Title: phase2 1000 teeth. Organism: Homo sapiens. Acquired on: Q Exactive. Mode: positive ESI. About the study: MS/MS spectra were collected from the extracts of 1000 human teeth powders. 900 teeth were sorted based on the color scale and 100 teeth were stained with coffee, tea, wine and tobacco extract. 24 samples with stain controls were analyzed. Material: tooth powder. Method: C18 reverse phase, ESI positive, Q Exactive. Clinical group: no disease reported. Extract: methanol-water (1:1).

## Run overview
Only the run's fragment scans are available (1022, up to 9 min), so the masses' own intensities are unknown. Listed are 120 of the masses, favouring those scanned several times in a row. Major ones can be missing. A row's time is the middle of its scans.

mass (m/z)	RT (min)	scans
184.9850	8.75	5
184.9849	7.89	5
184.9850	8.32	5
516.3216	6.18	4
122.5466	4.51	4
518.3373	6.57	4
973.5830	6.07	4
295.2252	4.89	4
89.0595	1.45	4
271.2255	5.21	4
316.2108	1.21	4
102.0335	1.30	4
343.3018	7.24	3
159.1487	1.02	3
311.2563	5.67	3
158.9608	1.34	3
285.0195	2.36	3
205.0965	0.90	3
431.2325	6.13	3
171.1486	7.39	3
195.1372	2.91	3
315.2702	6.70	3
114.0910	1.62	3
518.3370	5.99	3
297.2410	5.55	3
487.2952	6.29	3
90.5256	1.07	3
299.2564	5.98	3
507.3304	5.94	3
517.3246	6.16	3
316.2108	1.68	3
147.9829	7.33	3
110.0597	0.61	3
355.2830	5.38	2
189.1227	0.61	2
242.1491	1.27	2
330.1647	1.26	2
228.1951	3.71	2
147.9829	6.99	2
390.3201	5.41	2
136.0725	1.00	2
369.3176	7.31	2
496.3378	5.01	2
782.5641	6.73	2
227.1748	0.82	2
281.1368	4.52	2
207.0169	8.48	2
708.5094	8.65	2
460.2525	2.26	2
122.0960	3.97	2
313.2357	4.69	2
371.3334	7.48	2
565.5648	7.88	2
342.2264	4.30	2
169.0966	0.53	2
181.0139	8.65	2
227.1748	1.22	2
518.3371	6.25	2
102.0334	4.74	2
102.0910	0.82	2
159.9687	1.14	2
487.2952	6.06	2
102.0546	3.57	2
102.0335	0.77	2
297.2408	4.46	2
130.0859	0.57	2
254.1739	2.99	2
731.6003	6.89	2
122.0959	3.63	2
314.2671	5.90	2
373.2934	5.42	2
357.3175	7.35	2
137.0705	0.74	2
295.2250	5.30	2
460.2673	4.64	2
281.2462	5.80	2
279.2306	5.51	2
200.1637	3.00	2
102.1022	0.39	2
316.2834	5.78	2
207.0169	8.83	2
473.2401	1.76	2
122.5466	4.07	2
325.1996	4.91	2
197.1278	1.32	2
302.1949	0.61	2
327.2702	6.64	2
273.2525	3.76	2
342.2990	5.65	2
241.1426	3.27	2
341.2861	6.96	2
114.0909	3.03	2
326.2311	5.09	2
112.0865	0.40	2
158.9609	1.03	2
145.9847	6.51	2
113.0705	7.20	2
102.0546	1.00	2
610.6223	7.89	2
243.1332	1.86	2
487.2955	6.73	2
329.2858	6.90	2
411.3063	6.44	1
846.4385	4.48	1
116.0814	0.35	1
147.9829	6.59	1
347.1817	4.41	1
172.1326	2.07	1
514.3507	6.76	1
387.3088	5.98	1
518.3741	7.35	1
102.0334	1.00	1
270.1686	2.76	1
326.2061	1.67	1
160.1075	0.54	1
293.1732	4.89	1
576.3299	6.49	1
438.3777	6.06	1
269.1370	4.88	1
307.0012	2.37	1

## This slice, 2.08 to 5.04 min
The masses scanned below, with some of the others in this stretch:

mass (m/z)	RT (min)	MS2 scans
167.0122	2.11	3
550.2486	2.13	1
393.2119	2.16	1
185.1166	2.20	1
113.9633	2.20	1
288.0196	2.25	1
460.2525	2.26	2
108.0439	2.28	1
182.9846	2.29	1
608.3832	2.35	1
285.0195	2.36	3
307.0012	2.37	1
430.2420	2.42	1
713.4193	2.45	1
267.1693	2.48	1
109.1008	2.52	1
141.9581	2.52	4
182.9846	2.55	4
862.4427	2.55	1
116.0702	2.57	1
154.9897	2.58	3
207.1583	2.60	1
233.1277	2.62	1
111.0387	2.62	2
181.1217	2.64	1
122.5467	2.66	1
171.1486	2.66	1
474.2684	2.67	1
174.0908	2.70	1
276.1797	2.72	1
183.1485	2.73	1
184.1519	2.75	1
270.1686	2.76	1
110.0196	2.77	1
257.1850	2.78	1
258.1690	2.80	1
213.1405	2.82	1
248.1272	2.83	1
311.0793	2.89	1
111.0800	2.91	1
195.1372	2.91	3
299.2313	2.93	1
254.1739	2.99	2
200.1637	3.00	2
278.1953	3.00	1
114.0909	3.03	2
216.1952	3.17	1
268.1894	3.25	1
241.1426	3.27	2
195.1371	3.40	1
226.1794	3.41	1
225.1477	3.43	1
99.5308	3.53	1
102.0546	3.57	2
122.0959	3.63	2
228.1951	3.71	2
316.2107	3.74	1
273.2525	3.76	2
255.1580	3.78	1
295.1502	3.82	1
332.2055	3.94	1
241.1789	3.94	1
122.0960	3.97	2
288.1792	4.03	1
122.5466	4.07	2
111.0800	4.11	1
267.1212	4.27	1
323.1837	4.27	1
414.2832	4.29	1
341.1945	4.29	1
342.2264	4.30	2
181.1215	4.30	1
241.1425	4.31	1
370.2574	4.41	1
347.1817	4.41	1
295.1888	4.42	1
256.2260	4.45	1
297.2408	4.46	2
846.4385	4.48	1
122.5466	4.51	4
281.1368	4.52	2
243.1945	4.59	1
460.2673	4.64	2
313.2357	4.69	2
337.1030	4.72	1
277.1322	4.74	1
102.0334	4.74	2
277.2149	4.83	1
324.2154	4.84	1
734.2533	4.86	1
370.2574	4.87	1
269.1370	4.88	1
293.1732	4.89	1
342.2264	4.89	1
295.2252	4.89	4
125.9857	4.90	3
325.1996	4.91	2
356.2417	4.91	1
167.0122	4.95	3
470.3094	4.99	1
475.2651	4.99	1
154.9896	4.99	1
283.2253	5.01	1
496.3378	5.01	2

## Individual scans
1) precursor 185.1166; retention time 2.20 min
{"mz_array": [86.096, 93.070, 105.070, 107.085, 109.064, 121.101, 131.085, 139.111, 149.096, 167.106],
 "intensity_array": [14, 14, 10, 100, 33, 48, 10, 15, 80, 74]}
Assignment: Neutral losses: H2O to 167.106, 2 H2O to 149.096, CH2O2 to 139.111, CH2O2 + H2O to 121.101. Low-mass fragments fit 121.101 C9H13+, 109.064 C7H9O+, 107.085 C8H11+, 93.070 C7H9+. No formula scored well. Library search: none.

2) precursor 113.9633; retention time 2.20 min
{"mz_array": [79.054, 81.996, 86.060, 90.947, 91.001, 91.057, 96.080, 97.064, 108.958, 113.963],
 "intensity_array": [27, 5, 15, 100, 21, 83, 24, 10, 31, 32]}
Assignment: No formula scored well. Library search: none.

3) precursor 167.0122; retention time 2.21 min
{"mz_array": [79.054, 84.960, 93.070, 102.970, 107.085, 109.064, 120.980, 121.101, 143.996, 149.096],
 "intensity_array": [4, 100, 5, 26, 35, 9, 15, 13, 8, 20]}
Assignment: Reads as inorganic or metal-containing ion. This scan alone may not settle the call.

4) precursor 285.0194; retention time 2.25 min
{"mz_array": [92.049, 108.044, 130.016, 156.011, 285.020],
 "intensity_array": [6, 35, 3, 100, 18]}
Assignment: Level 2: Sulfachloropyridazine | C10H9ClN4O2S | [M+H]+ | Nc1ccc(S(=O)(=O)Nc2ccc(Cl)nn2)cc1.
Annotated peaks:
- m/z 92.049 C6H6N+ from *c1ccc(N)cc1
- m/z 108.044 C6H6NO+
- m/z 130.016 C4H5ClN3+ from *Nc1ccc(Cl)nn1
- m/z 156.011 C6H6NO2S+ from *S(=O)(=O)c1ccc(N)cc1
- m/z 285.020 precursor

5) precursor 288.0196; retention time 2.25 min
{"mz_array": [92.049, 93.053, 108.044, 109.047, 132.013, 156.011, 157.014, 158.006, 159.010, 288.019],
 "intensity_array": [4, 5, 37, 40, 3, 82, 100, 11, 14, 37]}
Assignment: [M+H]+ of C10H10ClN3O3S; best candidate, uncertain: Cc1onc(NS(=O)(=O)c2ccc(N)cc2)c1Cl.
Ranked candidates for C10H10ClN3O3S [M+H]+:
- Cc1onc(NS(=O)(=O)c2ccc(N)cc2)c1Cl (0.65)
- not listed (0.35)
Annotated peaks:
- m/z 92.049 C6H6N+
- m/z 108.044 C6H6NO+
- m/z 156.011 C6H6NO2S+
- m/z 159.010 C6H7O3S+
- m/z 288.019 precursor

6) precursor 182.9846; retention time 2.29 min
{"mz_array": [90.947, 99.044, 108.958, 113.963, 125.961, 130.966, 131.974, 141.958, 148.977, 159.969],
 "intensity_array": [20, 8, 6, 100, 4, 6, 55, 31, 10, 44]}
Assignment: Reads as inorganic or metal-containing ion.

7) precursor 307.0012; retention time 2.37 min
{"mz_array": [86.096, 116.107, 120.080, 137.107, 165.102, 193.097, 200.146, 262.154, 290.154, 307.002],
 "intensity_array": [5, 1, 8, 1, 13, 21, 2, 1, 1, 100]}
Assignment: Elutes with scan 4, and the two masses fit one molecule, C10H9ClN4O2S, as [M+H]+ there and [M+Na]+ here. So this ion is probably C10H9ClN4NaO2S+.

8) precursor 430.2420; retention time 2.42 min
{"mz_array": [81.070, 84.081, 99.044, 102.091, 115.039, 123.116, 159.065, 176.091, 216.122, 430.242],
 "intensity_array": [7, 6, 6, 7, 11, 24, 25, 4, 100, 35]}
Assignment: [M+H]+ of C21H35NO8, probably COC(=O)CCC(=O)OCCN1C(C)(C)CC(OC(=O)CCC(=O)OC)CC1(C)C.
Ranked candidates for C21H35NO8 [M+H]+:
- COC(=O)CCC(=O)OCCN1C(C)(C)CC(OC(=O)CCC(=O)OC)CC1(C)C (0.78)
- not listed (0.22)
Annotated peaks:
- m/z 81.070 C6H9+
- m/z 84.081 C5H10N+ tetrahydropyridinium (piperidine type)
- m/z 99.044 C5H7O2+
- m/z 102.091 C5H12NO+
- m/z 115.039 C5H7O3+ from *C(=O)CCC(=O)OC
- m/z 123.116 C9H15+
- m/z 159.065 C7H11O4+ from *CCOC(=O)CCC(=O)OC
- m/z 176.091 C7H14NO4+
- m/z 216.122 C10H18NO4+
- m/z 430.242 precursor

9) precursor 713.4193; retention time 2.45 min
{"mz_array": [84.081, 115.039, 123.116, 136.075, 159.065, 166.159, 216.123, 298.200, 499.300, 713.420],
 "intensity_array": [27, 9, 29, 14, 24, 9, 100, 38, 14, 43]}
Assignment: Tentative composition C36H61N2O12+.
Annotated peaks:
- m/z 84.081 C5H10N+
- m/z 115.039 C5H7O3+
- m/z 123.116 C9H15+
- m/z 136.075 C8H10NO+
- m/z 159.065 C7H11O4+
- m/z 166.159 C11H20N+
- m/z 216.123 C10H18NO4+
- m/z 298.200 C16H28NO4+
- m/z 499.300 C25H43N2O8+
- m/z 713.420 precursor

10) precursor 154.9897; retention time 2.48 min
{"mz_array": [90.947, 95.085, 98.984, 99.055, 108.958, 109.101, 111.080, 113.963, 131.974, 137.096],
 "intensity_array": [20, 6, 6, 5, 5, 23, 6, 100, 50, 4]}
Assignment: Probably not a sample metabolite as such: iron adduct ion, FeC4H7N2O+.

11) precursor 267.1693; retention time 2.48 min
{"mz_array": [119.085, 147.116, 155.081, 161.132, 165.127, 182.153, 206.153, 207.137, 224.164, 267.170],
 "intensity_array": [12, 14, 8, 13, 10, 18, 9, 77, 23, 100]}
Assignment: Composition C14H23N2O3+; not identified further.
Annotated peaks:
- m/z 119.085 C9H11+
- m/z 147.116 C11H15+
- m/z 155.081 C7H11N2O2+
- m/z 161.132 C12H17+
- m/z 165.127 C11H17O+
- m/z 182.153 C11H20NO+ (loss of C3H3NO2)
- m/z 206.153 C13H20NO+ (loss of CH3NO2)
- m/z 207.137 C13H19O2+ (loss of CH4N2O)
- m/z 224.164 C13H22NO2+ (loss of HNCO)
- m/z 267.170 precursor

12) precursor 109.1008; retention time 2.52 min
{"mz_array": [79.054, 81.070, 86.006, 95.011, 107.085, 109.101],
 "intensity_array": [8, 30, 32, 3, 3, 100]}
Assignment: Composition C8H13+; not identified further.
Ranked candidates for C8H14O [M+H-H2O]+:
- bicyclo[4.2.0]octan-1-ol, OC12CCCCC1CC2 (0.07)
- 1-prop-1-enylcyclopentan-1-ol, CC=CC1(O)CCCC1 (0.03)
- not listed (0.90)
Annotated peaks:
- m/z 79.054 C6H7+ (loss of C2H6)
- m/z 81.070 C6H9+ (loss of C2H4)
- m/z 109.101 precursor

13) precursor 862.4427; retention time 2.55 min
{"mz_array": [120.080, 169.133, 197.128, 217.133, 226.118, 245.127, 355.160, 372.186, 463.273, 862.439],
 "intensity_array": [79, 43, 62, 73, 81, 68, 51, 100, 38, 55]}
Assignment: Likely formula C43H59N9O10 ([M+H]+, ion C43H60N9O10+).
Ranked candidates for C43H59N9O10 [M+H]+:
- CC(C)C(N)C(=O)N1CCCC1C(=O)NC(Cc1ccccc1)C(=O)NC(Cc1ccccc1)C(=O)N1CCCC1C(=O)NC(CCC(N)=O)C(=O)NC(CCC(N)=O)C(=O)O (in silico) (0.21)
- not listed (0.79)
Annotated peaks:
- m/z 120.080 C8H10N+
- m/z 169.133 C9H17N2O+
- m/z 197.128 C10H17N2O2+
- m/z 217.133 C13H17N2O+
- m/z 226.118 C10H16N3O3+
- m/z 245.127 C14H17N2O2+
- m/z 862.439 precursor

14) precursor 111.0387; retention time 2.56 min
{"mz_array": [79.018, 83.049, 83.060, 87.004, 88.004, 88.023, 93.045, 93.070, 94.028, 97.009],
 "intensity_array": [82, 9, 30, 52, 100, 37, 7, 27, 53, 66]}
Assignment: No formula scored well. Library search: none.

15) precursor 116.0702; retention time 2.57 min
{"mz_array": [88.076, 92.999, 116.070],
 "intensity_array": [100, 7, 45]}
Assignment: Likely formula C5H9NO2 ([M+H]+, ion C5H10NO2+).
Annotated peaks:
- m/z 88.076 C4H10NO+ (loss of CO)
- m/z 116.070 precursor

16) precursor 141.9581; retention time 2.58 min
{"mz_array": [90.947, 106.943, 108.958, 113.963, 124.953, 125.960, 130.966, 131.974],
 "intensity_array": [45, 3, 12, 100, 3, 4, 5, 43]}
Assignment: Reads as inorganic or metal-containing ion.

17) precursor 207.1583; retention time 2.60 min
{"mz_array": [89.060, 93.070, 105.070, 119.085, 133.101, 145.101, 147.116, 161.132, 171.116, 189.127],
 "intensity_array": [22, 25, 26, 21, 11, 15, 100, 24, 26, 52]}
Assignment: Composition C10H23O4+; not identified further. Some main peaks are unassigned, so the spectrum may be mixed.

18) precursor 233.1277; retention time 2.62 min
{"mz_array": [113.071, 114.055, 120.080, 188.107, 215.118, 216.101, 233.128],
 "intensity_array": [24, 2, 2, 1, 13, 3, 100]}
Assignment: Likely formula C13H16N2O2 ([M+H]+, ion C13H17N2O2+).
Annotated peaks:
- m/z 113.071 C5H9N2O+
- m/z 114.055 C5H8NO2+
- m/z 120.080 C8H10N+
- m/z 188.107 C12H14NO+ (loss of CH3NO)
- m/z 215.118 C13H15N2O+ (loss of H2O)
- m/z 216.101 C13H14NO2+ (loss of NH3)
- m/z 233.128 precursor

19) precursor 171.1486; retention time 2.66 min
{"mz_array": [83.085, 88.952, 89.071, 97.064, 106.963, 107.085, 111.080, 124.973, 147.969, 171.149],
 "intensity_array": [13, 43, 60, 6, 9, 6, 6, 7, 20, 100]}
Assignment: Likely formula C9H18N2O ([M+H]+, ion C9H19N2O+).

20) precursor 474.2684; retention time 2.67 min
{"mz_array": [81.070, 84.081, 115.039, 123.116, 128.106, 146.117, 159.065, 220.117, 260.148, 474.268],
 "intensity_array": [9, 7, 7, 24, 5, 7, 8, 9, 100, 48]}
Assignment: Likely formula C23H39NO9 ([M+H]+, ion C23H40NO9+).
Ranked candidates for C23H39NO9 [M+H]+:
- COC(=O)CCC(=O)OCCOCCN1C(C)(C)CC(OC(=O)CCC(=O)OC)CC1(C)C (in silico) (0.22)
- not listed (0.78)
Annotated peaks:
- m/z 81.070 C6H9+
- m/z 84.081 C5H10N+
- m/z 115.039 C5H7O3+
- m/z 123.116 C9H15+
- m/z 128.106 C7H14NO+
- m/z 146.117 C7H16NO2+
- m/z 159.065 C7H11O4+
- m/z 220.117 C9H18NO5+
- m/z 260.148 C12H22NO5+
- m/z 474.268 precursor

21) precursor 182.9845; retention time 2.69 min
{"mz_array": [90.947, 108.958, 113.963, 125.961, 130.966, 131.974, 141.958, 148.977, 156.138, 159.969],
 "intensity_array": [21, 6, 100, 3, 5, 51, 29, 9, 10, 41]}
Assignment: Reads as inorganic or metal-containing ion.

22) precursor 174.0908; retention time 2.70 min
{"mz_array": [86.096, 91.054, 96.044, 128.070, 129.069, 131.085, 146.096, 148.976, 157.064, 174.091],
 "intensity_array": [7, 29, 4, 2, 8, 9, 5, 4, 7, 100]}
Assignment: Composition C11H12NO+; not identified further.
Annotated peaks:
- m/z 91.054 C7H7+ (loss of C4H5NO)
- m/z 96.044 C5H6NO+ (loss of C6H6)
- m/z 129.069 C10H9+ (loss of CH3NO)
- m/z 131.085 C10H11+ (loss of HNCO)
- m/z 146.096 C10H12N+ (loss of CO)
- m/z 157.064 C11H9O+ (loss of NH3)
- m/z 174.091 precursor

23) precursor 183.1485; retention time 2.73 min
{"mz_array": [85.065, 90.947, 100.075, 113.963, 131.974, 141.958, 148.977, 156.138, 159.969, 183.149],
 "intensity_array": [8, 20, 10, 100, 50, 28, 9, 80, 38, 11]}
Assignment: Tentative composition C10H19N2O+. This spectrum alone may not be enough to confirm it. Some main peaks are unassigned, so the spectrum may be mixed.

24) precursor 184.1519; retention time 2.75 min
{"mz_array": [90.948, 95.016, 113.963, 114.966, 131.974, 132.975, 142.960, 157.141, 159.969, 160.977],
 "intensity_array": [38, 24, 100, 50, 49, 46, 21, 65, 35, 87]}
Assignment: Neutral losses: HCN to 157.141. No formula scored well. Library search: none.

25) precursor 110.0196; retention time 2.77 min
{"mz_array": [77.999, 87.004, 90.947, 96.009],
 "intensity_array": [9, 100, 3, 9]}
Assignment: Reads as inorganic or metal-containing ion.

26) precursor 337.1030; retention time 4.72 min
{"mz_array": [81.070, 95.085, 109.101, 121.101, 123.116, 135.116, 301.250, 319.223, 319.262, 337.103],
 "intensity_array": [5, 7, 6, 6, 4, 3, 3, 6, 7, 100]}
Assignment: Likely formula C18H18O5 ([M+Na]+, ion C18H18NaO5+).
Annotated peaks:
- m/z 81.070 C6H9+
- m/z 95.085 C7H11+
- m/z 109.101 C8H13+
- m/z 121.101 C9H13+
- m/z 135.116 C10H15+
- m/z 337.103 precursor

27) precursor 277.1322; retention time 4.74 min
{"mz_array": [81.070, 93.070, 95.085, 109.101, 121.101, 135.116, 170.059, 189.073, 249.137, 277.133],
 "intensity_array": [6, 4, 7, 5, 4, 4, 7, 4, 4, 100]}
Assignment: Neutral losses: CO to 249.137. Tentative formulas, best first: C18H17N2O+, score 0.63. If right, neutral C18H16N2O, [M+H]+. If C18H17N2O+: fragment formulas: 249.137 C17H17N2+, 170.059 C11H8NO+, 95.085 C7H11+, 93.070 C7H9+, 81.070 C6H9+. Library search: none.

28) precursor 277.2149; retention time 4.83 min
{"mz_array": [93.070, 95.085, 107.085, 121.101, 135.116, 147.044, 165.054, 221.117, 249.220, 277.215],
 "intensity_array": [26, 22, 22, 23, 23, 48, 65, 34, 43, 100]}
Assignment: Composition C18H29O2+; not identified further.
Annotated peaks:
- m/z 93.070 C7H9+
- m/z 95.085 C7H11+
- m/z 107.085 C8H11+
- m/z 121.101 C9H13+
- m/z 135.116 C10H15+
- m/z 249.220 C17H29O+ (loss of CO)
- m/z 277.215 precursor

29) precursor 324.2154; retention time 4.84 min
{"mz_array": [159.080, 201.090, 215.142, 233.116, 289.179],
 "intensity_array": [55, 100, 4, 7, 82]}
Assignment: Likely formula C18H26O4 ([M+NH4]+, ion C18H30NO4+).
Annotated peaks:
- m/z 159.080 C11H11O+
- m/z 289.179 C18H25O3+ (loss of H2O + NH3)

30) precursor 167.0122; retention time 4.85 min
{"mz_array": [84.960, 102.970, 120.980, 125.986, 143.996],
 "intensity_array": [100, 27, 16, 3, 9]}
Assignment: Reads as inorganic or metal-containing ion.

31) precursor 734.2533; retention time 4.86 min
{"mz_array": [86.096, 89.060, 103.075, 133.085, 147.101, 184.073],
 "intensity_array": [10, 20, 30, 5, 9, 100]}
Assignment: Low-mass fragments fit 147.101 C7H15O3+, 133.085 C6H13O3+, 103.075 C5H11O2+, 89.060 C4H9O2+, 86.096 C5H12N+. No formula scored well. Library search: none.

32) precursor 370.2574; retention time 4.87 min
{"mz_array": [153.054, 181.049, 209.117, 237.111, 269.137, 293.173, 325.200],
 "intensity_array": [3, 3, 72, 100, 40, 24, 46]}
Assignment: Tentative composition C20H36NO5+.
Annotated peaks:
- m/z 209.117 C12H17O3+
- m/z 269.137 C14H21O5+
- m/z 293.173 C17H25O4+
- m/z 325.200 C18H29O5+ (loss of C2H7N)

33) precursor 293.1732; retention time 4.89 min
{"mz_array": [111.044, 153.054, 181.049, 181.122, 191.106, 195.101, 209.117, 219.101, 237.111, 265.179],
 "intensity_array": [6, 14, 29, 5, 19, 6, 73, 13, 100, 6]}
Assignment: Likely formula C17H24O4 ([M+H]+, ion C17H25O4+).
Annotated peaks:
- m/z 111.044 C6H7O2+
- m/z 153.054 C8H9O3+
- m/z 181.049 C9H9O4+
- m/z 181.122 C11H17O2+
- m/z 191.106 C12H15O2+
- m/z 195.101 C11H15O3+ (loss of C6H10O)
- m/z 209.117 C12H17O3+ (loss of C5H8O)
- m/z 219.101 C13H15O3+ (loss of C4H10O)
- m/z 237.111 C13H17O4+ (loss of C4H8)
- m/z 265.179 C16H25O3+ (loss of CO)

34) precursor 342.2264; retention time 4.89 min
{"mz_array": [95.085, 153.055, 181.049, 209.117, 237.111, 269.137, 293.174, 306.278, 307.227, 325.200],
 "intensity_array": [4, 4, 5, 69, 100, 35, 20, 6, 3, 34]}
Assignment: Likely formula C18H28O5 ([M+NH4]+, ion C18H32NO5+).
Annotated peaks:
- m/z 181.049 C9H9O4+
- m/z 209.117 C12H17O3+
- m/z 269.137 C14H21O5+ (loss of C4H11N)
- m/z 293.174 C17H25O4+
- m/z 325.200 C18H29O5+ (loss of NH3)

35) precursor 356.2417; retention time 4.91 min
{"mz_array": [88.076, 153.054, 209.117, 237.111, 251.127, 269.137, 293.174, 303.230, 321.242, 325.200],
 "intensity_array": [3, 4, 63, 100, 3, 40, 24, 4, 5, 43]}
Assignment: Tentative composition C19H34NO5+. This spectrum alone may not be enough to confirm it.
Annotated peaks:
- m/z 209.117 C12H17O3+
- m/z 269.137 C14H21O5+ (loss of C5H13N)
- m/z 293.174 C17H25O4+
- m/z 325.200 C18H29O5+ (loss of CH5N)

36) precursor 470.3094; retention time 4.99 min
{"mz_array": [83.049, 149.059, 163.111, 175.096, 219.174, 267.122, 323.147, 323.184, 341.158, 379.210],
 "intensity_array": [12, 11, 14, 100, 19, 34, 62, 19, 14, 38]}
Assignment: Likely formula C25H40O7 ([M+NH4]+, ion C25H44NO7+).
Ranked candidates for C25H40O7 [M+NH4]+:
- CCC(=O)OCC(CO)(CO)COC(=O)CCc1cc(C(C)(C)C)c(O)c(C(C)(C)C)c1 (in silico) (0.20)
- not listed (0.80)
Annotated peaks:
- m/z 83.049 C5H7O+
- m/z 149.059 C9H9O2+
- m/z 163.111 C11H15O+
- m/z 175.096 C8H15O4+
- m/z 219.174 C15H23O+
- m/z 267.122 C14H19O5+
- m/z 323.184 C18H27O5+
- m/z 341.158 C17H25O7+

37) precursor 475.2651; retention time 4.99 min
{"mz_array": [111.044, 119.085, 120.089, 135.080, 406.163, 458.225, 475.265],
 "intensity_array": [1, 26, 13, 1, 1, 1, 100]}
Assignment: Comes out with scan 36, and together they fit one molecule, C25H40O7, as [M+NH4]+ there and [M+Na]+ here. The ion is then C25H40NaO7+.
Annotated peaks:
- m/z 111.044 C6H7O2+
- m/z 119.085 C9H11+
- m/z 135.080 C9H11O+
- m/z 475.265 precursor

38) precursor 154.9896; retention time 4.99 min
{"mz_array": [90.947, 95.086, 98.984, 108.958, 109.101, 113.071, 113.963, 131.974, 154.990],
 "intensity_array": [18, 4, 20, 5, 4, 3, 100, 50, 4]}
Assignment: Reads as inorganic or metal-containing ion.

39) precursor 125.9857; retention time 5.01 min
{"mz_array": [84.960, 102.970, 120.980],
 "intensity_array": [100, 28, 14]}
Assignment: Probably not a sample metabolite as such: calcium adduct ion, CaC3H4NO2+.

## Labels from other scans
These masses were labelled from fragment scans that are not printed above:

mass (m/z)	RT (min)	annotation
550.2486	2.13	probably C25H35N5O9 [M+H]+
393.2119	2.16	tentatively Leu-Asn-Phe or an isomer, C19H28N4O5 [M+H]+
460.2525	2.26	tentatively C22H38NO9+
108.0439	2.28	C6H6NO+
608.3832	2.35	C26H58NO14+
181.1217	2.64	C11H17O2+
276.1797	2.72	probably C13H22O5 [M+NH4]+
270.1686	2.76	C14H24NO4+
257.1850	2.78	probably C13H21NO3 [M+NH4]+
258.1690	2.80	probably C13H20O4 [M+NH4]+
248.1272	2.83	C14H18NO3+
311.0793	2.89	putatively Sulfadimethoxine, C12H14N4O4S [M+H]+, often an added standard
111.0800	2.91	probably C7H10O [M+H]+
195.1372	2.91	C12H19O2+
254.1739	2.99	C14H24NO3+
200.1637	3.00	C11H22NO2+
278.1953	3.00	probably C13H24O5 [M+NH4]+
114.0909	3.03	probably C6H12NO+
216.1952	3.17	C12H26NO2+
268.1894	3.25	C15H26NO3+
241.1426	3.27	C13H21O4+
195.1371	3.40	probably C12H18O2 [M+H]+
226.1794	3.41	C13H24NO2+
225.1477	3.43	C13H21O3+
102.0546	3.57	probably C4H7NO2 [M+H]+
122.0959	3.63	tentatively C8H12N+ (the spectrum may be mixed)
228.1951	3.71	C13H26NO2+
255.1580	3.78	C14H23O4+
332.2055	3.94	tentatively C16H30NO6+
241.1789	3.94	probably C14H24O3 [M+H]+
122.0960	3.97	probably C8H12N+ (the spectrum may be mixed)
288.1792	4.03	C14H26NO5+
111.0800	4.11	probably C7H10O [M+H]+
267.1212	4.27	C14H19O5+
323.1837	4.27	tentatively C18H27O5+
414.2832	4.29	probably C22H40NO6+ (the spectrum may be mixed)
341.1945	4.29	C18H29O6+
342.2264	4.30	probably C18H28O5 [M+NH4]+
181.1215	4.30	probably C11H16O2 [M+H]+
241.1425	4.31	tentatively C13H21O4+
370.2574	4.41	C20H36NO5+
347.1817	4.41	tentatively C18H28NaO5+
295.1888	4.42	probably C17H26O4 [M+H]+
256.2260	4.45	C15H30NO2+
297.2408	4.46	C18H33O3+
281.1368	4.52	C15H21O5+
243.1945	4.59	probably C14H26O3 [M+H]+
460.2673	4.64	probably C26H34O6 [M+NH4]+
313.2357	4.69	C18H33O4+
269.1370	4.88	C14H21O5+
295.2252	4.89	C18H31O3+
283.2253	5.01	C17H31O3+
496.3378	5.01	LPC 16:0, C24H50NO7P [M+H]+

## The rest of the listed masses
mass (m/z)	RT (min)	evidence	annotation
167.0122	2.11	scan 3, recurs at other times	probably an inorganic or metal-containing ion (perhaps background, or a peak's tail)
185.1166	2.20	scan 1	not assigned
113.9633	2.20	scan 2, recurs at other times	not assigned (perhaps background, or a peak's tail)
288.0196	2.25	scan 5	tentatively Cc1onc(NS(=O)(=O)c2ccc(N)cc2)c1Cl, C10H10ClN3O3S [M+H]+, often an added standard
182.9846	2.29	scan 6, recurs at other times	probably an inorganic or metal-containing ion (perhaps background, or a peak's tail)
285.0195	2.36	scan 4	putatively Sulfachloropyridazine, C10H9ClN4O2S [M+H]+, often an added standard
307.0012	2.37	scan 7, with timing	probably [M+Na]+ of the molecule that gives 285.0195 (putatively Sulfachloropyridazine), often an added standard
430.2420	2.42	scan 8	likely COC(=O)CCC(=O)OCCN1C(C)(C)CC(OC(=O)CCC(=O)OC)CC1(C)C, C21H35NO8 [M+H]+, usually a lab contaminant
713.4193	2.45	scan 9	tentatively C36H61N2O12+
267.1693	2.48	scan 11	C14H23N2O3+
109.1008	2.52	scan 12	C8H13+
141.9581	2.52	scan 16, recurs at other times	probably an inorganic or metal-containing ion (perhaps background, or a peak's tail)
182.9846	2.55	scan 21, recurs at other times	probably an inorganic or metal-containing ion (perhaps background, or a peak's tail)
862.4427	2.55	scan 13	probably C43H59N9O10 [M+H]+
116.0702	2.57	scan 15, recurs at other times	probably C5H9NO2 [M+H]+ (perhaps background, or a peak's tail)
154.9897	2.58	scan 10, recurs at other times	probably an iron adduct ion (perhaps background, or a peak's tail)
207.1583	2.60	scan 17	probably C10H23O4+ (the spectrum may be mixed)
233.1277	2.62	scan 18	probably C13H16N2O2 [M+H]+
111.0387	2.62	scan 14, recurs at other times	not assigned (perhaps background, or a peak's tail)
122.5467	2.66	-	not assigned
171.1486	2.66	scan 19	probably C9H18N2O [M+H]+
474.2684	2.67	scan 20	probably C23H39NO9 [M+H]+
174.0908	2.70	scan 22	C11H12NO+
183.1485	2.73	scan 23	tentatively C10H19N2O+ (the spectrum may be mixed)
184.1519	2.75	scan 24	not assigned
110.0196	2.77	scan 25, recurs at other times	probably an inorganic or metal-containing ion (perhaps background, or a peak's tail)
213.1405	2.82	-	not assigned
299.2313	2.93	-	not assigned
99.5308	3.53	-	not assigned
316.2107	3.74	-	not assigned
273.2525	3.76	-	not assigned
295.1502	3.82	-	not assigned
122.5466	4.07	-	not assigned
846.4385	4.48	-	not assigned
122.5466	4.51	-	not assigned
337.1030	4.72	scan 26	probably C18H18O5 [M+Na]+
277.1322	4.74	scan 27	not assigned
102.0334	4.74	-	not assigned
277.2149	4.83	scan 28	C18H29O2+
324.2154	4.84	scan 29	probably C18H26O4 [M+NH4]+
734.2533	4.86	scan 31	not assigned
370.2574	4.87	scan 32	tentatively C20H36NO5+
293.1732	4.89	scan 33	probably C17H24O4 [M+H]+
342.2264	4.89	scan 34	probably C18H28O5 [M+NH4]+
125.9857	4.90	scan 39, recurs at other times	probably a calcium adduct ion (perhaps background, or a peak's tail)
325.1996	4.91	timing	probably [M+H]+ of the molecule that gives 342.2264 (C18H28O5)
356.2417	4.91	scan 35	tentatively C19H34NO5+
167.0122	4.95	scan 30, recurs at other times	probably an inorganic or metal-containing ion (perhaps background, or a peak's tail)
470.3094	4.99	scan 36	probably C25H40O7 [M+NH4]+
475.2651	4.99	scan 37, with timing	probably [M+Na]+ of the molecule that gives 470.3094 (C25H40O7)
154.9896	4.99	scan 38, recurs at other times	probably an inorganic or metal-containing ion (perhaps background, or a peak's tail)

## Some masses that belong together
- At 2.36 min, 2 masses probably come from one molecule, putatively Sulfachloropyridazine (C10H9ClN4O2S), often an added standard: 285.0195 [M+H]+ and 307.0012 [M+Na]+.
- At 4.89 min, 2 masses probably come from one molecule, C18H28O5: 342.2264 [M+NH4]+ and 325.1996 [M+H]+.
- At 4.99 min, 2 masses probably come from one molecule, C25H40O7: 470.3094 [M+NH4]+ and 475.2651 [M+Na]+.